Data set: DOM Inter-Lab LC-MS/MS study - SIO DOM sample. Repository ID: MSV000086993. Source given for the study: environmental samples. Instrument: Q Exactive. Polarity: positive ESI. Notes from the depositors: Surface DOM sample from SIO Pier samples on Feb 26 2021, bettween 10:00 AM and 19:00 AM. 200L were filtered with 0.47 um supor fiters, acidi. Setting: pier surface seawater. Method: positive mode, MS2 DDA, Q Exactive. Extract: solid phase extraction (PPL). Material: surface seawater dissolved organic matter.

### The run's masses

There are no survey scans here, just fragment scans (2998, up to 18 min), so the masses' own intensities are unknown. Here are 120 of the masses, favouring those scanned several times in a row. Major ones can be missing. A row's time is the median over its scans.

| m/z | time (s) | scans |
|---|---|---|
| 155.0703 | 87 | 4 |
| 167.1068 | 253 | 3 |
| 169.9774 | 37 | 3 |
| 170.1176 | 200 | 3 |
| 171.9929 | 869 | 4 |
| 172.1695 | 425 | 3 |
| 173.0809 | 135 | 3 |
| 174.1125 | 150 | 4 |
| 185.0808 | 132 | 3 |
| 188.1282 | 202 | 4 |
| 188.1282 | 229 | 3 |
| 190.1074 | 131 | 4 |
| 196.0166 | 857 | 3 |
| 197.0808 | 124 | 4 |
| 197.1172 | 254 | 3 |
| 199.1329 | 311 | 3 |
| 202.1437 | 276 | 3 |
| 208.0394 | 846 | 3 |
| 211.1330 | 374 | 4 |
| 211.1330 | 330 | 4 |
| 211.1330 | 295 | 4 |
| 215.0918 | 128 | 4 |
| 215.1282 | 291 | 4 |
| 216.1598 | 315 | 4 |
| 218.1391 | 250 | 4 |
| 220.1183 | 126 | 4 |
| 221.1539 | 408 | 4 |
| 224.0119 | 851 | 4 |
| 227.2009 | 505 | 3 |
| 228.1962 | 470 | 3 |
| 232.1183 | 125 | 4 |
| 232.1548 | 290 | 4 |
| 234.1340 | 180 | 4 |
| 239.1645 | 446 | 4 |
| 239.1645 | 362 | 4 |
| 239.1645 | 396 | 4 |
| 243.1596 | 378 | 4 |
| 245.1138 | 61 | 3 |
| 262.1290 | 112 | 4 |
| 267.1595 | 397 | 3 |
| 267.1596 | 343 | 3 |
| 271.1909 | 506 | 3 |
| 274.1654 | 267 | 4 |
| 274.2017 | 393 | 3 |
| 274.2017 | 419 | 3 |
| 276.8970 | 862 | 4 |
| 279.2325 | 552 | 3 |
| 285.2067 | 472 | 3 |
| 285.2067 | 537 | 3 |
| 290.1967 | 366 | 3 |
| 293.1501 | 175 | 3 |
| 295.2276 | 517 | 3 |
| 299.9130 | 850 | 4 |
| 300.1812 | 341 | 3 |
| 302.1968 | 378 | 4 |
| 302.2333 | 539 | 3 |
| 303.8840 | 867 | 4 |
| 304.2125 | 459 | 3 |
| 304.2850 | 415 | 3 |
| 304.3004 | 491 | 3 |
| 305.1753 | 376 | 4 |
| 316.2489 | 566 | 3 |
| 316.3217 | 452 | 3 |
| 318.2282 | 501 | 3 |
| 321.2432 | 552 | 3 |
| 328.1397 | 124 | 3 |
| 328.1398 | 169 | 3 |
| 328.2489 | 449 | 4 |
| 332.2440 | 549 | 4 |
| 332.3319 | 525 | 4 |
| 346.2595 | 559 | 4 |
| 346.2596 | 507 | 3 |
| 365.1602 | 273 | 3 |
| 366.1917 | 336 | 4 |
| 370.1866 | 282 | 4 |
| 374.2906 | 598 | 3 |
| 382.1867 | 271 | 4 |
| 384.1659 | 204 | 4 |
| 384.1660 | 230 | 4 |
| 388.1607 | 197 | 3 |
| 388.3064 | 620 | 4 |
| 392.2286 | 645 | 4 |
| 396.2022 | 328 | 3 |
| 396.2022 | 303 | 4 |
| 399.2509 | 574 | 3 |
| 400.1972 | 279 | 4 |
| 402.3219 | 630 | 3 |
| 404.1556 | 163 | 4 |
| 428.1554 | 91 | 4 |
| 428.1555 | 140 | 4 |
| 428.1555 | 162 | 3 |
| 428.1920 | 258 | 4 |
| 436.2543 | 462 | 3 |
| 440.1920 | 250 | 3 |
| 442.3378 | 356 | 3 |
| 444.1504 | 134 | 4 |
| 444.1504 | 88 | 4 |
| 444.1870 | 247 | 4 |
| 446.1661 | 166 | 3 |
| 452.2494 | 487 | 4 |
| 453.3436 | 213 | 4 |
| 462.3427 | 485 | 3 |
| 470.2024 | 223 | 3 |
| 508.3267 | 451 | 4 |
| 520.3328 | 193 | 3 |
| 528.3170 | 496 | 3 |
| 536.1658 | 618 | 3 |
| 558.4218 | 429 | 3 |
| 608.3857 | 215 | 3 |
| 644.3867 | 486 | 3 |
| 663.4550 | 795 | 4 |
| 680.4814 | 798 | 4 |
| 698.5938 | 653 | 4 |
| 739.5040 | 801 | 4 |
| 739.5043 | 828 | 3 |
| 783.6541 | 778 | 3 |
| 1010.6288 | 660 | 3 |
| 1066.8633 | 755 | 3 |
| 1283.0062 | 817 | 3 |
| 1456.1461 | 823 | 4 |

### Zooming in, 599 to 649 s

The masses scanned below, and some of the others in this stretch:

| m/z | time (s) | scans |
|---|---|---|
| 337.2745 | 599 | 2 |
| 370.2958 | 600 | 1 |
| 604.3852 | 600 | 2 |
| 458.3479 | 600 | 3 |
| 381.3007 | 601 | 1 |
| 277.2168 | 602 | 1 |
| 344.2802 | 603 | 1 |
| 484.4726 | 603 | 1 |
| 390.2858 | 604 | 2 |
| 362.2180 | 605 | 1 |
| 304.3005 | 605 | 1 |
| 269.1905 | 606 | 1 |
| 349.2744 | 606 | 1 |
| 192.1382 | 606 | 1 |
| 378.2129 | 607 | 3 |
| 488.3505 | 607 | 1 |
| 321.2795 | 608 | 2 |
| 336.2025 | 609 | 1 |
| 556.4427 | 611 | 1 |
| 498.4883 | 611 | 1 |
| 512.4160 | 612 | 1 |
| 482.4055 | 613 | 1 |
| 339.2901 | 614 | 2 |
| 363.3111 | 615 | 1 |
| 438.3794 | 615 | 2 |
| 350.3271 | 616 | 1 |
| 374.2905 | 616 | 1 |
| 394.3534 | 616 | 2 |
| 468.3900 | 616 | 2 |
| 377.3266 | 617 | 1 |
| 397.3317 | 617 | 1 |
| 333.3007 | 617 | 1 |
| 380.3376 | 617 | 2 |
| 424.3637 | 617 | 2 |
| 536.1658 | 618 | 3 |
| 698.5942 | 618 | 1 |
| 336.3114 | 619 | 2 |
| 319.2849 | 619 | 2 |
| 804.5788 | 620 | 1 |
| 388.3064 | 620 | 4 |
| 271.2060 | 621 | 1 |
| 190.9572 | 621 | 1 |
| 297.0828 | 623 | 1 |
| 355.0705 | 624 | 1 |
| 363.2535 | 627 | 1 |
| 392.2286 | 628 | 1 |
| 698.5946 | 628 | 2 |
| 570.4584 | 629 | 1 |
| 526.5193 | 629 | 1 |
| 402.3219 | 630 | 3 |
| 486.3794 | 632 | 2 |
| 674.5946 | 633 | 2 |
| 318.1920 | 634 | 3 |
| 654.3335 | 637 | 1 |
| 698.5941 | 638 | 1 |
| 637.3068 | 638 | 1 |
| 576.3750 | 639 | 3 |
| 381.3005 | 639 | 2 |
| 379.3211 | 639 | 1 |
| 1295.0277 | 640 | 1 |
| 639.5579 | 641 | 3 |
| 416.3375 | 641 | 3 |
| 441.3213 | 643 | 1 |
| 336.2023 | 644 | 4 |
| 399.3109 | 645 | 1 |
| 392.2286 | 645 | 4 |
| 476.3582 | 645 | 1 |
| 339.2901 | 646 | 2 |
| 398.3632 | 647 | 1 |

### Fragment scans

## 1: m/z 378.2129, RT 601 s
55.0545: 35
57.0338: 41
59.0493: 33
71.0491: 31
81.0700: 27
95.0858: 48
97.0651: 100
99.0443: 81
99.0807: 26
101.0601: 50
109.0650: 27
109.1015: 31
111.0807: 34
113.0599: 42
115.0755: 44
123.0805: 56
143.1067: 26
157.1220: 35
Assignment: Composition C17H32NO8+; not identified further. Confidence 0.95.
Assigned peaks: 55.0545 = C4H7+; 57.0338 = C3H5O+; 59.0493 = C3H7O+; 71.0491 = C4H7O+; 81.0700 = C6H9+; 95.0858 = C7H11+; 97.0651 = C6H9O+; 99.0443 = C5H7O2+; 99.0807 = C6H11O+; 101.0601 = C5H9O2+; 109.0650 = C7H9O+; 109.1015 = C8H13+; 111.0807 = C7H11O+; 113.0599 = C6H9O2+; 115.0755 = C6H11O2+; 143.1067 = C8H15O2+; 157.1220 = C9H17O2+
Chance of each structure for C17H28O8 [M+NH4]+: C(OCC(COCC1CO1)(COCC1CO1)COCC1CO1)C1CO1 (0.25); something else (0.75)

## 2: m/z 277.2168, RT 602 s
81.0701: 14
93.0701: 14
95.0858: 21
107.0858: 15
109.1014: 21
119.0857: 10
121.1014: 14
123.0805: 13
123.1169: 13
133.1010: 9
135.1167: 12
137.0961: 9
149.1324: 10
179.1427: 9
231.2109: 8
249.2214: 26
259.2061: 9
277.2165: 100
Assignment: Composition C18H29O2+; not identified further. Confidence 1.00.
Assigned peaks: 81.0701 = C6H9+; 93.0701 = C7H9+; 95.0858 = C7H11+; 107.0858 = C8H11+; 109.1014 = C8H13+; 119.0857 = C9H11+; 123.1169 = C9H15+; 133.1010 = C10H13+; 135.1167 = C10H15+; 137.0961 = C9H13O+; 149.1324 = C11H17+; 179.1427 = C12H19O+ (loss of C6H10O); 231.2109 = C17H27+ (loss of CH2O2); 249.2214 = C17H29O+ (loss of CO); 259.2061 = C18H27O+ (loss of H2O); 277.2165 = precursor

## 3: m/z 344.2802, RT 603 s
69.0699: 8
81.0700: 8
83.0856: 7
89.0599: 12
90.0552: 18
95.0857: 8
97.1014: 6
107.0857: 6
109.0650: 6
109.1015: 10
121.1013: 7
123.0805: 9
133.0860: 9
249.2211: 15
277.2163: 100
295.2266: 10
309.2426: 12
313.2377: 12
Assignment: Composition C19H38NO4+; not identified further. Confidence 1.00.
Assigned peaks: 69.0699 = C5H9+; 81.0700 = C6H9+; 83.0856 = C6H11+; 95.0857 = C7H11+; 97.1014 = C7H13+; 107.0857 = C8H11+; 109.0650 = C7H9O+; 109.1015 = C8H13+; 249.2211 = C17H29O+; 277.2163 = C18H29O2+; 295.2266 = C18H31O3+; 309.2426 = C19H33O3+ (loss of H2O + NH3); 313.2377 = C18H33O4+ (loss of CH5N)

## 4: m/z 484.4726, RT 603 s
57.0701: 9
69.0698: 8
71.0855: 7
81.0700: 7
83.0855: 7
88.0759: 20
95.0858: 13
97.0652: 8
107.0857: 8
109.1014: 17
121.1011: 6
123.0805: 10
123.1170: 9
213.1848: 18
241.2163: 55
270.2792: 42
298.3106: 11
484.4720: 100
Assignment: Composition C30H62NO3+; not identified further. Confidence 0.93.
Assigned peaks: 57.0701 = C4H9+; 69.0698 = C5H9+; 71.0855 = C5H11+; 81.0700 = C6H9+; 83.0855 = C6H11+; 88.0759 = C4H10NO+; 95.0858 = C7H11+; 97.0652 = C6H9O+; 107.0857 = C8H11+; 109.1014 = C8H13+; 123.1170 = C9H15+; 213.1848 = C13H25O2+; 241.2163 = C15H29O2+; 270.2792 = C17H36NO+; 298.3106 = C19H40NO+; 484.4720 = precursor

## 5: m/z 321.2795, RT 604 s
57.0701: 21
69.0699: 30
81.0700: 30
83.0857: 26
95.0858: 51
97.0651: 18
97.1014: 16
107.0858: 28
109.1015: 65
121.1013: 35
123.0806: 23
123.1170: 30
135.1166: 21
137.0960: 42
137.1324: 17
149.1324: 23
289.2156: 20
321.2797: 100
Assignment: Composition C21H37O2+; not identified further. Confidence 0.99.
Assigned peaks: 57.0701 = C4H9+; 69.0699 = C5H9+; 81.0700 = C6H9+; 83.0857 = C6H11+; 95.0858 = C7H11+; 97.0651 = C6H9O+; 97.1014 = C7H13+; 107.0858 = C8H11+; 109.1015 = C8H13+; 123.1170 = C9H15+; 135.1166 = C10H15+; 137.0960 = C9H13O+; 137.1324 = C10H17+; 149.1324 = C11H17+; 321.2797 = precursor

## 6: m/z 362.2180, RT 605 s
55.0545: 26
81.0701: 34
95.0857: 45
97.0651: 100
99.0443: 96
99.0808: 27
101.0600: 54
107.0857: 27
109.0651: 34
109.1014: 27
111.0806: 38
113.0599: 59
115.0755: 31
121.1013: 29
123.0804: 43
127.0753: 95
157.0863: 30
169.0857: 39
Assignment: C17H32NO7+; most likely C17H28O7 as [M+NH4]+. No structure assigned. Confidence 0.86.
Assigned peaks: 55.0545 = C4H7+; 81.0701 = C6H9+; 95.0857 = C7H11+; 97.0651 = C6H9O+; 99.0443 = C5H7O2+; 99.0808 = C6H11O+; 101.0600 = C5H9O2+; 107.0857 = C8H11+; 109.0651 = C7H9O+; 109.1014 = C8H13+; 111.0806 = C7H11O+; 113.0599 = C6H9O2+; 115.0755 = C6H11O2+; 127.0753 = C7H11O2+; 157.0863 = C8H13O3+; 169.0857 = C9H13O3+

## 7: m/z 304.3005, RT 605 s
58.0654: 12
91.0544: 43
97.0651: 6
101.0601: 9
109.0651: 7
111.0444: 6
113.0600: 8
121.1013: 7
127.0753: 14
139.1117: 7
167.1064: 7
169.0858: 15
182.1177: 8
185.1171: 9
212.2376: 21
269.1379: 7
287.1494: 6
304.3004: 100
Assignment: [M]+ of C21H38N; probably Benzododecinium, CCCCCCCCCCCC[N+](C)(C)Cc1ccccc1 or a near isomer.

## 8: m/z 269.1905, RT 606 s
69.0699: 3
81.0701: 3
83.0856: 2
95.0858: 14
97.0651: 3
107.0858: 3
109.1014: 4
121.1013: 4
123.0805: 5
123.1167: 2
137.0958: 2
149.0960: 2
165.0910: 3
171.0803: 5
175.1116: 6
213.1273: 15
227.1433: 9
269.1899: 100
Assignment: Composition C19H25O+; not identified further. Confidence 0.99.
Assigned peaks: 69.0699 = C5H9+; 81.0701 = C6H9+; 83.0856 = C6H11+; 95.0858 = C7H11+; 97.0651 = C6H9O+; 107.0858 = C8H11+; 109.1014 = C8H13+; 123.1167 = C9H15+; 137.0958 = C9H13O+; 149.0960 = C10H13O+; 171.0803 = C12H11O+ (loss of C7H14); 175.1116 = C12H15O+ (loss of C7H10); 213.1273 = C15H17O+ (loss of C4H8); 227.1433 = C16H19O+ (loss of C3H6); 269.1899 = precursor

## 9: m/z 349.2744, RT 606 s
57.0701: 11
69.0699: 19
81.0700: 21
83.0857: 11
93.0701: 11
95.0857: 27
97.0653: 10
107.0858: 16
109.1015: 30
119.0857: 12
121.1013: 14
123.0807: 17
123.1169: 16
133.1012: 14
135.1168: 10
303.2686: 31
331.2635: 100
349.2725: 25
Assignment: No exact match. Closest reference: FA 18:2;O3 ([M+H-2H2O]+ 293.2111), shifted by +56.0626 (+C4H8). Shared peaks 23, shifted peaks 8. Ion formula C22H37O3+. The scaffold is a hypothesis.
Assigned peaks: 69.0699 = C5H9+; 81.0700 = C6H9+; 83.0857 = C6H11+; 93.0701 = C7H9+; 95.0857 = C7H11+; 97.0653 = C6H9O+; 107.0858 = C8H11+; 109.1015 = C8H13+; 119.0857 = C9H11+; 123.1169 = C9H15+; 133.1012 = C10H13+; 135.1168 = C10H15+; 303.2686 = C21H35O+ (loss of CH2O2); 331.2635 = C22H35O2+ (loss of H2O); 349.2725 = precursor

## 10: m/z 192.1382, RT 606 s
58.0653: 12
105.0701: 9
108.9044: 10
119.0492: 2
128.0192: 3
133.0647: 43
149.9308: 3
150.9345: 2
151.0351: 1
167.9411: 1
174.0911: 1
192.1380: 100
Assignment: Composition C12H18NO+; not identified further. Confidence 0.91.
Assigned peaks: 58.0653 = C3H8N+; 105.0701 = C8H9+ (loss of C4H9NO); 119.0492 = C8H7O+ (loss of C4H11N); 133.0647 = C9H9O+ (loss of C3H9N); 192.1380 = precursor

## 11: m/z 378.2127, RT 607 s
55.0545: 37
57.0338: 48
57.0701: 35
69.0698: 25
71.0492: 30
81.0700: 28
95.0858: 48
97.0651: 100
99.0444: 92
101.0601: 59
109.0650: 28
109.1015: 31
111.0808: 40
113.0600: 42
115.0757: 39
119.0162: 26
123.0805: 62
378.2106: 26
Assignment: Composition C17H32NO8+; not identified further. Confidence 0.95.
Assigned peaks: 55.0545 = C4H7+; 57.0338 = C3H5O+; 57.0701 = C4H9+; 69.0698 = C5H9+; 71.0492 = C4H7O+; 81.0700 = C6H9+; 95.0858 = C7H11+; 97.0651 = C6H9O+; 99.0444 = C5H7O2+; 101.0601 = C5H9O2+; 109.0650 = C7H9O+; 109.1015 = C8H13+; 111.0808 = C7H11O+; 113.0600 = C6H9O2+; 115.0757 = C6H11O2+; 378.2106 = precursor
Chance of each structure for C17H28O8 [M+NH4]+: C(OCC(COCC1CO1)(COCC1CO1)COCC1CO1)C1CO1 (0.25); something else (0.75)

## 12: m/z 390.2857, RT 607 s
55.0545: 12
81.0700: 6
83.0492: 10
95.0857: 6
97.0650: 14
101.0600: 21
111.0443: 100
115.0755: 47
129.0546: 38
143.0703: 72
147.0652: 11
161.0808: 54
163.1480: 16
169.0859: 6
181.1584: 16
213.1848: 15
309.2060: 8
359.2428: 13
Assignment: Composition C20H40NO6+; not identified further. Confidence 1.00.
Assigned peaks: 55.0545 = C4H7+; 81.0700 = C6H9+; 83.0492 = C5H7O+; 95.0857 = C7H11+; 97.0650 = C6H9O+; 101.0600 = C5H9O2+; 111.0443 = C6H7O2+; 115.0755 = C6H11O2+; 129.0546 = C6H9O3+; 143.0703 = C7H11O3+; 147.0652 = C6H11O4+; 161.0808 = C7H13O4+; 163.1480 = C12H19+; 169.0859 = C9H13O3+; 181.1584 = C12H21O+; 213.1848 = C13H25O2+; 309.2060 = C18H29O4+; 359.2428 = C19H35O6+ (loss of CH5N)

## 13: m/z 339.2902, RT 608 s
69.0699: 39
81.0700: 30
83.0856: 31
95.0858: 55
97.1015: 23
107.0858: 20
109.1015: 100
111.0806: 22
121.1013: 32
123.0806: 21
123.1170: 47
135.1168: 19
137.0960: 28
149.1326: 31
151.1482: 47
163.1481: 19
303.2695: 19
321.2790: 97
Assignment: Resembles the [M+H]+ spectrum of FA 18:1 (m/z 283.2632); the precursor differs by +C3H4O. (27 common, 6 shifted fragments) Ion C21H39O3+, neutral C21H38O3. The formula is firmer than the structure.
Assigned peaks: 69.0699 = C5H9+; 81.0700 = C6H9+; 83.0856 = C6H11+; 95.0858 = C7H11+; 97.1015 = C7H13+; 107.0858 = C8H11+; 109.1015 = C8H13+; 111.0806 = C7H11O+; 123.1170 = C9H15+; 135.1168 = C10H15+; 137.0960 = C9H13O+; 149.1326 = C11H17+; 151.1482 = C11H19+; 163.1481 = C12H19+; 303.2695 = C21H35O+ (loss of 2 H2O); 321.2790 = C21H37O2+ (loss of H2O)

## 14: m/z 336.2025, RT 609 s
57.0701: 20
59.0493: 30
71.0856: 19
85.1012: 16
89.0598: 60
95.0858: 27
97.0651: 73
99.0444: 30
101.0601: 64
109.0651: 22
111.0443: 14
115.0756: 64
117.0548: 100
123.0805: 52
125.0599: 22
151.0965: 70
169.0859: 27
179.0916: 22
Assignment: C15H30NO7+; most likely C15H26O7 as [M+NH4]+. No structure assigned. Confidence 0.77.
Assigned peaks: 57.0701 = C4H9+; 59.0493 = C3H7O+; 71.0856 = C5H11+; 85.1012 = C6H13+; 89.0598 = C4H9O2+; 95.0858 = C7H11+; 97.0651 = C6H9O+; 99.0444 = C5H7O2+; 101.0601 = C5H9O2+; 109.0651 = C7H9O+; 111.0443 = C6H7O2+; 115.0756 = C6H11O2+; 117.0548 = C5H9O3+; 125.0599 = C7H9O2+; 151.0965 = C6H15O4+; 169.0859 = C9H13O3+; 179.0916 = C7H15O5+

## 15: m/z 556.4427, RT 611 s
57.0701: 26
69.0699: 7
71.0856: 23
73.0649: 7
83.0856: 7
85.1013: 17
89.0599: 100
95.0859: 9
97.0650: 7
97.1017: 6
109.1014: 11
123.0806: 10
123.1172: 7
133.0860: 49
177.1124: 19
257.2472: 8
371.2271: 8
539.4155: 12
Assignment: [M+NH4]+ of C28H58O9; a weak lead is Octaethylene glycol monododecyl ether, CCCCCCCCCCCCOCCOCCOCCOCCOCCOCCOCCOCCO or something close to it. Confidence 0.52.
Assigned peaks: 57.0701 = C4H9+; 69.0699 = C5H9+; 71.0856 = C5H11+; 73.0649 = C4H9O+; 83.0856 = C6H11+; 85.1013 = C6H13+; 89.0599 = C4H9O2+; 95.0859 = C7H11+; 97.0650 = C6H9O+; 97.1017 = C7H13+; 109.1014 = C8H13+; 123.1172 = C9H15+; 133.0860 = C6H13O3+; 177.1124 = C8H17O4+; 257.2472 = C16H33O2+; 371.2271 = C16H35O9+; 539.4155 = C28H59O9+ (loss of NH3)
Chance of each structure for C28H58O9 [M+NH4]+: Octaethylene glycol monododecyl ether, CCCCCCCCCCCCOCCOCCOCCOCCOCCOCCOCCOCCO (0.43); something else (0.57)

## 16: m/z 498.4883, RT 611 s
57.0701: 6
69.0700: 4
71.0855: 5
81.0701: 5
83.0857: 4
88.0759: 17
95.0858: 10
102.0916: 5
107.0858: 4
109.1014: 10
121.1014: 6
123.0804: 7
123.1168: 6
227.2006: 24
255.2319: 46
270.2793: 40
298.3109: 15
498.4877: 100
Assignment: The ion is best explained as C31H64NO3+.
Assigned peaks: 57.0701 = C4H9+; 69.0700 = C5H9+; 71.0855 = C5H11+; 81.0701 = C6H9+; 83.0857 = C6H11+; 88.0759 = C4H10NO+; 95.0858 = C7H11+; 102.0916 = C5H12NO+; 107.0858 = C8H11+; 109.1014 = C8H13+; 123.1168 = C9H15+; 227.2006 = C14H27O2+; 255.2319 = C16H31O2+; 270.2793 = C17H36NO+; 298.3109 = C19H40NO+; 498.4877 = precursor

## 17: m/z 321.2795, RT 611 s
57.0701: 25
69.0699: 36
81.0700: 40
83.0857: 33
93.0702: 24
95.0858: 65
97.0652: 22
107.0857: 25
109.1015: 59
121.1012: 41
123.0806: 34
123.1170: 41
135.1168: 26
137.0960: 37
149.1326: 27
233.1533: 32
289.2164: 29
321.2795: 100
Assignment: Composition C21H37O2+; not identified further. Confidence 0.99.
Assigned peaks: 57.0701 = C4H9+; 69.0699 = C5H9+; 81.0700 = C6H9+; 83.0857 = C6H11+; 93.0702 = C7H9+; 95.0858 = C7H11+; 97.0652 = C6H9O+; 107.0857 = C8H11+; 109.1015 = C8H13+; 123.1170 = C9H15+; 135.1168 = C10H15+; 137.0960 = C9H13O+; 149.1326 = C11H17+; 321.2795 = precursor

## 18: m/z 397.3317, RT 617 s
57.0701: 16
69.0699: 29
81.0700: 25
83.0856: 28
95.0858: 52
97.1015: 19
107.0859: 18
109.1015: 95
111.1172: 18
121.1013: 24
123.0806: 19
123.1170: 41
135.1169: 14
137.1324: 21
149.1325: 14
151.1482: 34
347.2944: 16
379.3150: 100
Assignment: C24H45O4+; most likely C24H44O4 as [M+H]+. No structure assigned. Confidence 0.81.
Assigned peaks: 57.0701 = C4H9+; 69.0699 = C5H9+; 81.0700 = C6H9+; 83.0856 = C6H11+; 95.0858 = C7H11+; 97.1015 = C7H13+; 107.0859 = C8H11+; 109.1015 = C8H13+; 111.1172 = C8H15+; 123.1170 = C9H15+; 135.1169 = C10H15+; 137.1324 = C10H17+; 149.1325 = C11H17+; 151.1482 = C11H19+; 347.2944 = C23H39O2+

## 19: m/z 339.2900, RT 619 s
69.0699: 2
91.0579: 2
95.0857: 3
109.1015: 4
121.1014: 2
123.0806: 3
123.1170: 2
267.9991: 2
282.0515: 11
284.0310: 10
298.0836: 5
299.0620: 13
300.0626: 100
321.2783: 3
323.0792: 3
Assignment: Best ion formula, uncertain: C21H39O3+. Much of the strong signal is not assigned to this ion.

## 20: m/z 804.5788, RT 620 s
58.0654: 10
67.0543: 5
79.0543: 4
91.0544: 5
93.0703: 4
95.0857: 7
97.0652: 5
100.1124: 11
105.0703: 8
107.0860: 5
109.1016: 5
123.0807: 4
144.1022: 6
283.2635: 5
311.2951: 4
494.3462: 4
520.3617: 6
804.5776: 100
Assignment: Lipid: DGTS 40:10 (C50H77NO7, [M+H]+).
Assigned peaks: 58.0654 = C3H8N+; 67.0543 = C5H7+; 79.0543 = C6H7+; 91.0544 = C7H7+; 93.0703 = C7H9+; 95.0857 = C7H11+; 97.0652 = C6H9O+; 100.1124 = C6H14N+; 105.0703 = C8H9+; 107.0860 = C8H11+; 109.1016 = C8H13+; 144.1022 = C7H14NO2+; 283.2635 = C18H35O2+; 311.2951 = C20H39O2+; 494.3462 = C28H48NO6+; 520.3617 = C30H50NO6+; 804.5776 = precursor

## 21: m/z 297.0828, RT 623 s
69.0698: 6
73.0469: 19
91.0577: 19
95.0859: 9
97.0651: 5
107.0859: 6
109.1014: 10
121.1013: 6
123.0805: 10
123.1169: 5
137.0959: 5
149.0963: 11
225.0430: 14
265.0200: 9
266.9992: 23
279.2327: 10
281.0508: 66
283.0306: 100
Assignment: Likely iron adduct ion: FeC10H25O4S+. Confidence 0.68.

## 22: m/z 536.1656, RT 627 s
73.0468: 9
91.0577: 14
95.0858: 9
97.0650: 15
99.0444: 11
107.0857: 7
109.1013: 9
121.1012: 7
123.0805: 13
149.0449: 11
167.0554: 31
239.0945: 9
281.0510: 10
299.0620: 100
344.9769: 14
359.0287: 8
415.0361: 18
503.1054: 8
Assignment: By mass alone: 109.1013 C8H13+, 107.0857 C8H11+, 99.0444 C5H7O2+, 97.0650 C6H9O+, 95.0858 C7H11+. No confident formula. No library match.

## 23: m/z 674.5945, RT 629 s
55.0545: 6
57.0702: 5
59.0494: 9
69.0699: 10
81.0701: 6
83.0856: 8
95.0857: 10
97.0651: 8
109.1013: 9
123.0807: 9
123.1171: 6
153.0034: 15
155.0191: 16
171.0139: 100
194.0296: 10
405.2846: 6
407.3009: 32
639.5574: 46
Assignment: Precursor loses H2O + NH3 to 639.5574. By mass alone: 123.1171 C9H15+, 109.1013 C8H13+, 97.0651 C6H9O+, 95.0857 C7H11+, 83.0856 C6H11+, 81.0701 C6H9+, 69.0699 C5H9+, 59.0494 C3H7O+, 57.0702 C4H9+, 55.0545 C4H7+. No confident formula. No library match.

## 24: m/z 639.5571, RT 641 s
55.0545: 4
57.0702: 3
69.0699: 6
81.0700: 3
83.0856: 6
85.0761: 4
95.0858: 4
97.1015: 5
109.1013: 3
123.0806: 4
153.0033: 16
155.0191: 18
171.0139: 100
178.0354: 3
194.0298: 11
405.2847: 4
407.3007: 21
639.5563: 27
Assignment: By mass alone: 83.0856 C6H11+, 69.0699 C5H9+. No confident formula. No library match.

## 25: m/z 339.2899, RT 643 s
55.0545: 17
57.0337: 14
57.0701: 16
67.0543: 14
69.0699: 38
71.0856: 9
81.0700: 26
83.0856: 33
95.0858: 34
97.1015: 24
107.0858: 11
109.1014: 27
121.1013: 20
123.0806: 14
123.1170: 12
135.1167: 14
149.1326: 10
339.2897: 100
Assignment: Composition C21H39O3+; not identified further. This scan alone may not settle the call. Confidence 0.95.
Assigned peaks: 55.0545 = C4H7+; 57.0337 = C3H5O+; 57.0701 = C4H9+; 67.0543 = C5H7+; 69.0699 = C5H9+; 71.0856 = C5H11+; 81.0700 = C6H9+; 83.0856 = C6H11+; 95.0858 = C7H11+; 97.1015 = C7H13+; 107.0858 = C8H11+; 109.1014 = C8H13+; 123.1170 = C9H15+; 135.1167 = C10H15+; 149.1326 = C11H17+; 339.2897 = precursor

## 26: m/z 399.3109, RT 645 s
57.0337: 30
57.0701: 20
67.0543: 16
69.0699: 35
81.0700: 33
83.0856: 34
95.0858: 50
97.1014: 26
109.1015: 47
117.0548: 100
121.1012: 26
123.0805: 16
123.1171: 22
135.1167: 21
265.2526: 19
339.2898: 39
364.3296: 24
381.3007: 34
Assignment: Best ion formula, uncertain: C23H43O5+.
Assigned peaks: 57.0337 = C3H5O+; 57.0701 = C4H9+; 67.0543 = C5H7+; 69.0699 = C5H9+; 81.0700 = C6H9+; 83.0856 = C6H11+; 95.0858 = C7H11+; 97.1014 = C7H13+; 109.1015 = C8H13+; 117.0548 = C5H9O3+; 123.1171 = C9H15+; 135.1167 = C10H15+; 265.2526 = C18H33O+; 339.2898 = C21H39O3+ (loss of C2H4O2); 381.3007 = C23H41O4+ (loss of H2O)

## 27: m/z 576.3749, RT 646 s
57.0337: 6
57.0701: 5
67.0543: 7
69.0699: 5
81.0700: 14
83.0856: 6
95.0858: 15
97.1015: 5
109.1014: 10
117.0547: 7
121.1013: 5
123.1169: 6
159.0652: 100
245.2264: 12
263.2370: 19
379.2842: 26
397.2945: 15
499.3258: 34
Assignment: [M+NH4]+ of C29H50O10; a weak lead is 2,3-diacetyloxypropyl 9,10-diacetyloxyoctadecanoate, CCCCCCCCC(OC(C)=O)C(CCCCCCCC(=O)OCC(COC(C)=O)OC(C)=O)OC(C)=O or something close to it. Confidence 0.51.
Assigned peaks: 57.0337 = C3H5O+; 57.0701 = C4H9+; 67.0543 = C5H7+; 69.0699 = C5H9+; 81.0700 = C6H9+; 83.0856 = C6H11+; 95.0858 = C7H11+; 97.1015 = C7H13+; 109.1014 = C8H13+; 117.0547 = C5H9O3+; 123.1169 = C9H15+; 159.0652 = C7H11O4+; 245.2264 = C18H29+; 263.2370 = C18H31O+; 379.2842 = C23H39O4+; 397.2945 = C23H41O5+; 499.3258 = C27H47O8+ (loss of C2H7NO2)
Chance of each structure for C29H50O10 [M+NH4]+: 2,3-diacetyloxypropyl 9,10-diacetyloxyoctadecanoate, CCCCCCCCC(OC(C)=O)C(CCCCCCCC(=O)OCC(COC(C)=O)OC(C)=O)OC(C)=O (0.11); 1,3-diacetyloxypropan-2-yl 9,10-diacetyloxyoctadecanoate, CCCCCCCCC(OC(C)=O)C(CCCCCCCC(=O)OC(COC(C)=O)COC(C)=O)OC(C)=O (0.03); something else (0.86)

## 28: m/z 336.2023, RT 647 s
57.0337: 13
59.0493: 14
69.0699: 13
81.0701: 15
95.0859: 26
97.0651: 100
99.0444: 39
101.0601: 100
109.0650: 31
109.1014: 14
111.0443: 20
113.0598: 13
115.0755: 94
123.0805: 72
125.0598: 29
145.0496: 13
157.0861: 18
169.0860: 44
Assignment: C15H30NO7+; most likely C15H26O7 as [M+NH4]+. No structure assigned. Confidence 0.89.
Assigned peaks: 57.0337 = C3H5O+; 59.0493 = C3H7O+; 69.0699 = C5H9+; 81.0701 = C6H9+; 95.0859 = C7H11+; 97.0651 = C6H9O+; 99.0444 = C5H7O2+; 101.0601 = C5H9O2+; 109.0650 = C7H9O+; 109.1014 = C8H13+; 111.0443 = C6H7O2+; 113.0598 = C6H9O2+; 115.0755 = C6H11O2+; 125.0598 = C7H9O2+; 145.0496 = C6H9O4+; 157.0861 = C8H13O3+; 169.0860 = C9H13O3+

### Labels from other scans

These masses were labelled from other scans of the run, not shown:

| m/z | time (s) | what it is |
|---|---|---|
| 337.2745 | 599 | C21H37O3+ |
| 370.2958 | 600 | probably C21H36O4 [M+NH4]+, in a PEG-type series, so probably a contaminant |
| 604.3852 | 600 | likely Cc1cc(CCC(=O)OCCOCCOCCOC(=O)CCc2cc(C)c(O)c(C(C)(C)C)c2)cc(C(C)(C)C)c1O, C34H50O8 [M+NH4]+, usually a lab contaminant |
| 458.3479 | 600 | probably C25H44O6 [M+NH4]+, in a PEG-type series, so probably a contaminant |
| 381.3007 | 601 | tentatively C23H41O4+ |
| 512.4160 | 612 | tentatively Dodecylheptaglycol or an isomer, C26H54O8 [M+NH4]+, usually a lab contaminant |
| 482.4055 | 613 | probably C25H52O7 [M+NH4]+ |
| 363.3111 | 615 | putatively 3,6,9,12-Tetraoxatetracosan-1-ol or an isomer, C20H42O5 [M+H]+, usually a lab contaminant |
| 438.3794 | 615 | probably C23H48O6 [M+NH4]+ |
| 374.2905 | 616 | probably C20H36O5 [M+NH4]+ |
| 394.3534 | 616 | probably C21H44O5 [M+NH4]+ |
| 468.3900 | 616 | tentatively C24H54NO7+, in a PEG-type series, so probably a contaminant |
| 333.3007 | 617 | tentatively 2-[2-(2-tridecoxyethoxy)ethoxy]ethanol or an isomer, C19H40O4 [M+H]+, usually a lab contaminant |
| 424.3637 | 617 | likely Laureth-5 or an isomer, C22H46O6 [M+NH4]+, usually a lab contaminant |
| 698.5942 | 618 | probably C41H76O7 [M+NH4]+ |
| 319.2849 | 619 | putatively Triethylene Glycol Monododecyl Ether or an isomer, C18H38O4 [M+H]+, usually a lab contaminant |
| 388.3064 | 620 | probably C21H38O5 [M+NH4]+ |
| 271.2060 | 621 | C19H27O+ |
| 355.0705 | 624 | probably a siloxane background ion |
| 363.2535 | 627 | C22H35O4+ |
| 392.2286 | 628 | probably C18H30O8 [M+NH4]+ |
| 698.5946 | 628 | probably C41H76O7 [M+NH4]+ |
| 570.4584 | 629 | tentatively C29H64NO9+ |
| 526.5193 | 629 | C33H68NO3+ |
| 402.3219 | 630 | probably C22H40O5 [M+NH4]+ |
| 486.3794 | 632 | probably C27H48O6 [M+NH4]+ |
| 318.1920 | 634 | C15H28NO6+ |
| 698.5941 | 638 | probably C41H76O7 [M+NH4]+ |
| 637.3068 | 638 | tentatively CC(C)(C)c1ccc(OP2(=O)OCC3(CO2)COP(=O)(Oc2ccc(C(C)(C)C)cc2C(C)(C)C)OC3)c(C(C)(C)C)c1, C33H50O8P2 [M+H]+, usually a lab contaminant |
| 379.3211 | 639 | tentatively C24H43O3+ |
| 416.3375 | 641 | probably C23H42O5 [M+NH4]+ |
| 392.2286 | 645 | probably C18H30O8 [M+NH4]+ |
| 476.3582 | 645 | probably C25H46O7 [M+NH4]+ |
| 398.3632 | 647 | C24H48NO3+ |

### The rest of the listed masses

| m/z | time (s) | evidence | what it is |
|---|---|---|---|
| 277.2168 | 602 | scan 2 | C18H29O2+ |
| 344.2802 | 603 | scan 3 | C19H38NO4+ |
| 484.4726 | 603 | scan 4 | C30H62NO3+ |
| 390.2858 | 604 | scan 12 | C20H40NO6+ |
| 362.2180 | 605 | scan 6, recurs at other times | probably C17H28O7 [M+NH4]+ (perhaps background, or a peak's tail) |
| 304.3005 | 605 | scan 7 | likely Benzododecinium or an isomer, C21H38N [M]+, usually a lab contaminant |
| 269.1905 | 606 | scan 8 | C19H25O+ |
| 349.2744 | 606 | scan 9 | C22H37O3+ |
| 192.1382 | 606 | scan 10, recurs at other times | C12H18NO+ (perhaps background, or a peak's tail) |
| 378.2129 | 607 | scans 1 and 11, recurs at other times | C17H32NO8+ (perhaps background, or a peak's tail) |
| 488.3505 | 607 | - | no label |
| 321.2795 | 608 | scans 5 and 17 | C21H37O2+ |
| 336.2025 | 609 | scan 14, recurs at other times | probably C15H26O7 [M+NH4]+ (perhaps background, or a peak's tail) |
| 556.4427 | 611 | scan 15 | tentatively Octaethylene glycol monododecyl ether or an isomer, C28H58O9 [M+NH4]+, usually a lab contaminant |
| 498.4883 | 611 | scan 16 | C31H64NO3+ |
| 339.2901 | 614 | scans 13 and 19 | probably C21H38O3 [M+H]+ |
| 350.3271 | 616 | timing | probably [M+NH4]+ of the molecule that gives 333.3007 (tentatively 2-[2-(2-tridecoxyethoxy)ethoxy]ethanol or an isomer), usually a lab contaminant |
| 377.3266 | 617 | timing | probably [M+H]+ of the molecule that gives 394.3534 (C21H44O5) |
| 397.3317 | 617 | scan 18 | probably C24H44O4 [M+H]+ |
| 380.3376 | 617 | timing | probably [M+NH4]+ of the molecule that gives 363.3111 (putatively 3,6,9,12-Tetraoxatetracosan-1-ol or an isomer), usually a lab contaminant |
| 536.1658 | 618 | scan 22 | no label |
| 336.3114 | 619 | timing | probably [M+NH4]+ of the molecule that gives 319.2849 (putatively Triethylene Glycol Monododecyl Ether or an isomer), usually a lab contaminant |
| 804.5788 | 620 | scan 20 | DGTS 40:10, C50H77NO7 [M+H]+ |
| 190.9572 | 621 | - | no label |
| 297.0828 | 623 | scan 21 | probably an iron adduct ion |
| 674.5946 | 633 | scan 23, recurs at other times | no label (perhaps background, or a peak's tail) |
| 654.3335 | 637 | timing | probably [M+NH4]+ of the molecule that gives 637.3068 (C33H50O8P2), usually a lab contaminant |
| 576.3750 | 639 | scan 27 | tentatively 2,3-diacetyloxypropyl 9,10-diacetyloxyoctadecanoate or an isomer, C29H50O10 [M+NH4]+ |
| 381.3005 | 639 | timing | probably [M+H-H2O]+ of the molecule that gives 416.3375 (C23H42O5) |
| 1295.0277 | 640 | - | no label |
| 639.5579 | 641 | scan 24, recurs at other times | no label (perhaps background, or a peak's tail) |
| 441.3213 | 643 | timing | probably [M+H-H2O]+ of the molecule that gives 476.3582 (C25H46O7) |
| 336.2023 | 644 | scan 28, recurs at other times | probably C15H26O7 [M+NH4]+ (perhaps background, or a peak's tail) |
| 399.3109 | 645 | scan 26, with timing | probably [M+H]+ of the molecule that gives 416.3375 (C23H42O5) |
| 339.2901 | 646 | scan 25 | probably C21H39O3+ |

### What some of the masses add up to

- At 615 s, 2 masses probably come from one molecule, putatively 3,6,9,12-Tetraoxatetracosan-1-ol or an isomer (C20H42O5), usually a lab contaminant: 363.3111 [M+H]+ and 380.3376 [M+NH4]+.
- At 616 s, 2 masses probably come from one molecule, C21H44O5: 394.3534 [M+NH4]+ and 377.3266 [M+H]+.
- At 617 s, 2 masses probably come from one molecule, tentatively 2-[2-(2-tridecoxyethoxy)ethoxy]ethanol or an isomer (C19H40O4), usually a lab contaminant: 333.3007 [M+H]+ and 350.3271 [M+NH4]+.
- At 619 s, 2 masses probably come from one molecule, putatively Triethylene Glycol Monododecyl Ether or an isomer (C18H38O4), usually a lab contaminant: 319.2849 [M+H]+ and 336.3114 [M+NH4]+.
- At 638 s, 2 masses probably come from one molecule, tentatively CC(C)(C)c1ccc(OP2(=O)OCC3(CO2)COP(=O)(Oc2ccc(C(C)(C)C)cc2C(C)(C)C)OC3)c(C(C)(C)C)c1 (C33H50O8P2), usually a lab contaminant: 637.3068 [M+H]+ and 654.3335 [M+NH4]+.
- At 641 s, 3 masses probably come from one molecule, C23H42O5: 416.3375 [M+NH4]+, 399.3109 [M+H]+ and 381.3005 [M+H-H2O]+.
- At 645 s, 2 masses probably come from one molecule, C25H46O7: 476.3582 [M+NH4]+ and 441.3213 [M+H-H2O]+.